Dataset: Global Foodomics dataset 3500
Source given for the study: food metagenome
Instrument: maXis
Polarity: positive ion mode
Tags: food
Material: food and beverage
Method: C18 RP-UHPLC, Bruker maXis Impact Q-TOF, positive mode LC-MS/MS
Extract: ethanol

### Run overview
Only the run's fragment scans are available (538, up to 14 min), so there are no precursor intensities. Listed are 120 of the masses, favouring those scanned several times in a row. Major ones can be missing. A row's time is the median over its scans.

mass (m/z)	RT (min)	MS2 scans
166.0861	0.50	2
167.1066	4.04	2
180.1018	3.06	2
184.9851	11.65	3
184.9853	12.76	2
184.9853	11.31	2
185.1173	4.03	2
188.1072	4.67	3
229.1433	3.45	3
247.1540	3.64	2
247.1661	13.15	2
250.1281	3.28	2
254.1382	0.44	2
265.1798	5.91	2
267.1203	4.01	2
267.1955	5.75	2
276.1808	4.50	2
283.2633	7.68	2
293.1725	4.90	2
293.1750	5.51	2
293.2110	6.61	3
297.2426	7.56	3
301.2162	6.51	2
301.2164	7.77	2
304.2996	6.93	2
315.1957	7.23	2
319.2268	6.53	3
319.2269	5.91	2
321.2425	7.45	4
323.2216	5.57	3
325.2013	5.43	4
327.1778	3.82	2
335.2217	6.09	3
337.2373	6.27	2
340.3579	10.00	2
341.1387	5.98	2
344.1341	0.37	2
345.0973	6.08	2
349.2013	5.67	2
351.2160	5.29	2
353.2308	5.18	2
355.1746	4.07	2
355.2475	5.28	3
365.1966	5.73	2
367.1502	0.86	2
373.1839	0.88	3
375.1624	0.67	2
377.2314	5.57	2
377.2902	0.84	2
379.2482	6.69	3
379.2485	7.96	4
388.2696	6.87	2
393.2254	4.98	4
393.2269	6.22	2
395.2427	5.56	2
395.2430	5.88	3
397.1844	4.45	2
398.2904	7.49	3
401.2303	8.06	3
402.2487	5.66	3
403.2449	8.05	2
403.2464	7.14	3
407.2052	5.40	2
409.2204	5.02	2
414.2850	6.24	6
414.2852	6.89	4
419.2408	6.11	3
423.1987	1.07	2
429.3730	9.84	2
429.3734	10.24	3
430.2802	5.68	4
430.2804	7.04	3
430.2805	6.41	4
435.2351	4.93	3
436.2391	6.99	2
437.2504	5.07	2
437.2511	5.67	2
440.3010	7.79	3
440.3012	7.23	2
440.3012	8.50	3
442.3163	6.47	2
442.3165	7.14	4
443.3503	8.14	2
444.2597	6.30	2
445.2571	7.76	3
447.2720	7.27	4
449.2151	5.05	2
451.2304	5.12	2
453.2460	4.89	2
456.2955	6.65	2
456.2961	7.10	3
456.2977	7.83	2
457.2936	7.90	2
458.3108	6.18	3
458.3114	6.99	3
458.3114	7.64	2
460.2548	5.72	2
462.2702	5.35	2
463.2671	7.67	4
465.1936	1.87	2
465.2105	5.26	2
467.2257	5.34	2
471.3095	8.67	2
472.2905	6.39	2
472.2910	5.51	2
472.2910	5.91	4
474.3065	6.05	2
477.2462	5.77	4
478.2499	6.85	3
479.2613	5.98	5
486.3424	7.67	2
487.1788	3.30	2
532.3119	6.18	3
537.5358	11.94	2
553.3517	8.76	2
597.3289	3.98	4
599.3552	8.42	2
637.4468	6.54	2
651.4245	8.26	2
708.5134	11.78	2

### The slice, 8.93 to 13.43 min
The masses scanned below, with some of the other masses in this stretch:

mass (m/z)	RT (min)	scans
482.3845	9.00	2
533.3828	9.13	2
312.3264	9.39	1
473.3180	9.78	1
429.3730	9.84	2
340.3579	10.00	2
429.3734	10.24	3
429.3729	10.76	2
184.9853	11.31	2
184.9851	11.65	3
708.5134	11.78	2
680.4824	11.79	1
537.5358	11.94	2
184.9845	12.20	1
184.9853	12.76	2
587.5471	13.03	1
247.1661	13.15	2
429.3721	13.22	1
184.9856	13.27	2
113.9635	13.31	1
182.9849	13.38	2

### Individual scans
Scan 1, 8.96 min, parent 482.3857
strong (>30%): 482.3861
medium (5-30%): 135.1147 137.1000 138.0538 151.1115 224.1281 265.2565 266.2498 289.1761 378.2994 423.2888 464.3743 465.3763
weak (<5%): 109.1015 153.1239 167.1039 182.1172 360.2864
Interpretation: Neutral losses: H2O to 464.3743. Fragments with one fitting formula: 109.1015 C8H13+.

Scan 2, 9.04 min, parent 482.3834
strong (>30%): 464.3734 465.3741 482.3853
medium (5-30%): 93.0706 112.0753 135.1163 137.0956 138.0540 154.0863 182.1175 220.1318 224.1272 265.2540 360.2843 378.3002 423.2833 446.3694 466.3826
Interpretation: Neutral losses: H2O to 464.3734. Fragments with one fitting formula: 154.0863 C8H12NO2+, 93.0706 C7H9+.

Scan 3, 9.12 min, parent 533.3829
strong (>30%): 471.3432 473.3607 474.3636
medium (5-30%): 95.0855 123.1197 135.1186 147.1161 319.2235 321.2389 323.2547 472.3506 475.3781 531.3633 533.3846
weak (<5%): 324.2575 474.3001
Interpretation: Tentative composition C30H54NaO6+.
Peaks:
  95.0855: C7H11+
  147.1161: C11H15+
  319.2235: C18H32NaO3+
  321.2389: C18H34NaO3+
  323.2547: C18H36NaO3+
  471.3432: C28H48NaO4+ loss of C2H6O2
  475.3781: C30H51O4+
  533.3846: C30H54NaO6+ (precursor)

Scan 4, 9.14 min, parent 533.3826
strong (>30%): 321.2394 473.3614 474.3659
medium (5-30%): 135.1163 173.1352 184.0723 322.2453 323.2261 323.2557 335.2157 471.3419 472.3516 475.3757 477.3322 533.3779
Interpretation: Tentative composition C30H54NaO6+.
Peaks:
  321.2394: C18H34NaO3+
  471.3419: C28H48NaO4+ loss of C2H6O2
  533.3779: C30H54NaO6+ (precursor)

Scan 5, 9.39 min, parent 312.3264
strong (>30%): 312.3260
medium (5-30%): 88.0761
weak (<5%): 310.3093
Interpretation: Likely formula C20H41NO ([M+H]+, ion C20H42NO+).
Peaks:
  88.0761: C4H10NO+
  312.3260: C20H42NO+ (precursor)
Candidates for C20H41NO [M+H]+, with the chance of each:
  4-hexadecylmorpholine, CCCCCCCCCCCCCCCCN1CCOCC1: 0.34
  not listed: 0.66

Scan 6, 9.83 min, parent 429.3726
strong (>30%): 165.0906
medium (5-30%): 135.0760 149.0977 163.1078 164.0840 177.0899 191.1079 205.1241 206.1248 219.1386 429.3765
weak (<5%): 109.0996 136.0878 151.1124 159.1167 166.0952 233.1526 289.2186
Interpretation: Composition C29H49O2+; not identified further. This scan alone may not settle the call.
Peaks:
  159.1167: C12H15+
  165.0906: C10H13O2+
  177.0899: C11H13O2+
  219.1386: C14H19O2+
  233.1526: C15H21O2+
  429.3765: C29H49O2+ (precursor)

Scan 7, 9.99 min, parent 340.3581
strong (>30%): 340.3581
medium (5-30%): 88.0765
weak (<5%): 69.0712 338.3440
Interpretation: Tentative composition C22H46NO+.
Peaks:
  88.0765: C4H10NO+
  340.3581: C22H46NO+ (precursor)
Candidates for C22H45NO [M+H]+, with the chance of each:
  Docosanamide, CCCCCCCCCCCCCCCCCCCCCC(N)=O: 0.25
  4-(16-methylheptadecyl)morpholine, CC(C)CCCCCCCCCCCCCCCN1CCOCC1: 0.06
  not listed: 0.69

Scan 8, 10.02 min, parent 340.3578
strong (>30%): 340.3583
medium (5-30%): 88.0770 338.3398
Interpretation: Composition C22H46NO+; not identified further. This scan alone may not settle the call.

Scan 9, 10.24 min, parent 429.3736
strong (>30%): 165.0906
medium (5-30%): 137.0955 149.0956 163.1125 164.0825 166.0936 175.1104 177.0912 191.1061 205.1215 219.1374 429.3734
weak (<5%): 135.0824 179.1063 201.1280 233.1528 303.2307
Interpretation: Likely formula C29H48O2 ([M+H]+, ion C29H49O2+). Likely class: Prenol lipids.
Peaks:
  137.0955: C9H13O+
  164.0825: C10H12O2+•
  165.0906: C10H13O2+
  177.0912: C11H13O2+
  191.1061: C12H15O2+
  205.1215: C13H17O2+
  219.1374: C14H19O2+
  303.2307: C20H31O2+
  429.3734: C29H49O2+ (precursor)

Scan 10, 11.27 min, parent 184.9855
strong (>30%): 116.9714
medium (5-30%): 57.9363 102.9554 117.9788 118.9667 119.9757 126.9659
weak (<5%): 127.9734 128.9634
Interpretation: Reads as inorganic or metal-containing ion.

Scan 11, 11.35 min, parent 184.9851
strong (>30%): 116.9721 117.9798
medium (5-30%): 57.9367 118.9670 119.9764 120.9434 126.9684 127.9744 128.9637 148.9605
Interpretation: Reads as inorganic or metal-containing ion.

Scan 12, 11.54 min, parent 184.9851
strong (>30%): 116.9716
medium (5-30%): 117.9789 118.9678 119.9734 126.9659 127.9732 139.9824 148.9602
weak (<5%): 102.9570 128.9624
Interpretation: Reads as inorganic or metal-containing ion.

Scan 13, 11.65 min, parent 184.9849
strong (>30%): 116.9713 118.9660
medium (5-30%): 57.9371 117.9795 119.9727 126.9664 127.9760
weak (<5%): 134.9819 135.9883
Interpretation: Reads as inorganic or metal-containing ion.

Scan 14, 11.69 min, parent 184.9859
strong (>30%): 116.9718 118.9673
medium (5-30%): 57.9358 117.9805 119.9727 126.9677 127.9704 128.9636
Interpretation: Reads as inorganic or metal-containing ion.

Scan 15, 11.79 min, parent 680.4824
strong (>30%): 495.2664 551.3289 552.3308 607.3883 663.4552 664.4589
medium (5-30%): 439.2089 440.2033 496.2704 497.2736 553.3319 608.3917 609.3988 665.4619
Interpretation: Likely Tris(2,4-di-tert-butylphenyl)phosphate, CC(C)(C)c1ccc(OP(=O)(Oc2ccc(C(C)(C)C)cc2C(C)(C)C)Oc2ccc(C(C)(C)C)cc2C(C)(C)C)c(C(C)(C)C)c1 (C42H63O4P, [M+NH4]+).
Peaks:
  495.2664: C30H40O4P+
  551.3289: C34H48O4P+
  607.3883: C38H56O4P+ loss of C4H11N
  663.4552: C42H64O4P+ loss of NH3
  664.4589: C42H65O4P+•
Candidates for C42H63O4P [M+NH4]+, with the chance of each:
  Tris(2,4-di-tert-butylphenyl)phosphate, CC(C)(C)c1ccc(OP(=O)(Oc2ccc(C(C)(C)C)cc2C(C)(C)C)Oc2ccc(C(C)(C)C)cc2C(C)(C)C)c(C(C)(C)C)c1: 0.80
  not listed: 0.20

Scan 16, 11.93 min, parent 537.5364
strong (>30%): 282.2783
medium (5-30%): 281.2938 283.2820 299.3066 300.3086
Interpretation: [M+H]+ of C34H68N2O2; a weak lead is N-[2-(hexadecanoylamino)ethyl]hexadecanamide, CCCCCCCCCCCCCCCC(=O)NCCNC(=O)CCCCCCCCCCCCCCC or something close to it.
Peaks:
  281.2938: C18H37N2+
  282.2783: C18H36NO+
  299.3066: C18H39N2O+

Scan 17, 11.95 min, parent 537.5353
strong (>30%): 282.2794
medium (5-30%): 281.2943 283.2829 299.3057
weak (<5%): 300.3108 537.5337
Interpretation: [M+H]+ of C34H68N2O2; a weak lead is N-[2-(hexadecanoylamino)ethyl]hexadecanamide, CCCCCCCCCCCCCCCC(=O)NCCNC(=O)CCCCCCCCCCCCCCC or something close to it.
Peaks:
  281.2943: C18H37N2+
  282.2794: C18H36NO+
  299.3057: C18H39N2O+
  537.5337: C34H69N2O2+ (precursor)

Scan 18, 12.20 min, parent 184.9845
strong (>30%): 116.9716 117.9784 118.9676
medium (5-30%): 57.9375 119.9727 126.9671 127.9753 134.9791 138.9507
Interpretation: Reads as inorganic or metal-containing ion.

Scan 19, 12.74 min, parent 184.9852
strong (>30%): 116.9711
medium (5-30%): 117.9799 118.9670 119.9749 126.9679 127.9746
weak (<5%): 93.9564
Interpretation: Reads as inorganic or metal-containing ion.

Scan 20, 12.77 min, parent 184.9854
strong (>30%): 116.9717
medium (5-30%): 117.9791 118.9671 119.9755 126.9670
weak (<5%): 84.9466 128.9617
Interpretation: Reads as inorganic or metal-containing ion.

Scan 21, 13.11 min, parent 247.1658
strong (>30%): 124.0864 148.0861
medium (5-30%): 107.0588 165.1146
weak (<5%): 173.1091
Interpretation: Tentative composition C12H19N6+.
Peaks:
  124.0864: C6H10N3+
  148.0861: C8H10N3+ loss of C4H9N3

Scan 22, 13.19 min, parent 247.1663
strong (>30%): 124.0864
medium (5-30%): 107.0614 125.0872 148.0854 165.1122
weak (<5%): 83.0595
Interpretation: Tentative composition C12H19N6+.
Peaks:
  124.0864: C6H10N3+
  165.1122: C8H13N4+ loss of C4H6N2

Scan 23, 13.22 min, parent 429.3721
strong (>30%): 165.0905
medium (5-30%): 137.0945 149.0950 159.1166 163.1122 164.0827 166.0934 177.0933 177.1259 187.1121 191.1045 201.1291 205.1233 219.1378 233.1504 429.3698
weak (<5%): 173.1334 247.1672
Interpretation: Likely formula C29H48O2 ([M+H]+, ion C29H49O2+).
Peaks:
  159.1166: C12H15+
  163.1122: C11H15O+
  165.0905: C10H13O2+
  187.1121: C13H15O+
  219.1378: C14H19O2+
  429.3698: C29H49O2+ (precursor)

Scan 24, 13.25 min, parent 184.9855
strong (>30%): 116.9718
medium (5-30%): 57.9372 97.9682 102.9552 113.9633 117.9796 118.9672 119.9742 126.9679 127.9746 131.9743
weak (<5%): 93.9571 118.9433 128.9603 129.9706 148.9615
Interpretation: Reads as inorganic or metal-containing ion.

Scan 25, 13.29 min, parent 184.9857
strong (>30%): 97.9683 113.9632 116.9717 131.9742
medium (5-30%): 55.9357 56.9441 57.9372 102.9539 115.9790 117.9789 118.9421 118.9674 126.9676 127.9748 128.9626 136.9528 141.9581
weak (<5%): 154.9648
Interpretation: Reads as inorganic or metal-containing ion.

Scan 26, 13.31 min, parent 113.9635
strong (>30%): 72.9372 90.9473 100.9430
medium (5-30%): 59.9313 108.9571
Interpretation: Reads as inorganic or metal-containing ion.

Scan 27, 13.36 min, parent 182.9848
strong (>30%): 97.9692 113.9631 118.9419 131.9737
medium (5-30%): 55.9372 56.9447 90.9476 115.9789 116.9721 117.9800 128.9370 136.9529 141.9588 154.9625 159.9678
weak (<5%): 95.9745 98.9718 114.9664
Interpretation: Reads as inorganic or metal-containing ion.

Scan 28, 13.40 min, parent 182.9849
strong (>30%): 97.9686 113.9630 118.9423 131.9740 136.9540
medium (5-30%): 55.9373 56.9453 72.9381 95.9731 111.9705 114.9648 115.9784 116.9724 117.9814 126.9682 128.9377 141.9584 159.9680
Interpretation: Reads as inorganic or metal-containing ion.

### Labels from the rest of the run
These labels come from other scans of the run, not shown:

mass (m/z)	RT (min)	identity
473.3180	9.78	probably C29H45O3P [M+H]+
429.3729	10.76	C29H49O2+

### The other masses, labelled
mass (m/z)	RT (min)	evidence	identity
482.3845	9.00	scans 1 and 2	unassigned
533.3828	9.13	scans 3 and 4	tentatively C30H54NaO6+
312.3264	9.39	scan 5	probably C20H41NO [M+H]+
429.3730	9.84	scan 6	probably C29H49O2+
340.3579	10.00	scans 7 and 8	tentatively C22H46NO+
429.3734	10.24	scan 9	probably C29H48O2 [M+H]+
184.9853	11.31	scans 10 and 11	probably an inorganic or metal-containing ion
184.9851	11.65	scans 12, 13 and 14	probably an inorganic or metal-containing ion
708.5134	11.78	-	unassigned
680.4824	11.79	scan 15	likely Tris(2,4-di-tert-butylphenyl)phosphate, C42H63O4P [M+NH4]+, usually a lab contaminant
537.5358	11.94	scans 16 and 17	tentatively N-[2-(hexadecanoylamino)ethyl]hexadecanamide or an isomer, C34H68N2O2 [M+H]+, usually a lab contaminant
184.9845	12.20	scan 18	probably an inorganic or metal-containing ion
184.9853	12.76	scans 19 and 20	probably an inorganic or metal-containing ion
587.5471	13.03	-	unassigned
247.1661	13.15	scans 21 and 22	tentatively C12H19N6+
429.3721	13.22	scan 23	probably C29H48O2 [M+H]+
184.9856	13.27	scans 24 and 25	probably an inorganic or metal-containing ion
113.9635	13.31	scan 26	probably an inorganic or metal-containing ion
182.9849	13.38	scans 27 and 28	probably an inorganic or metal-containing ion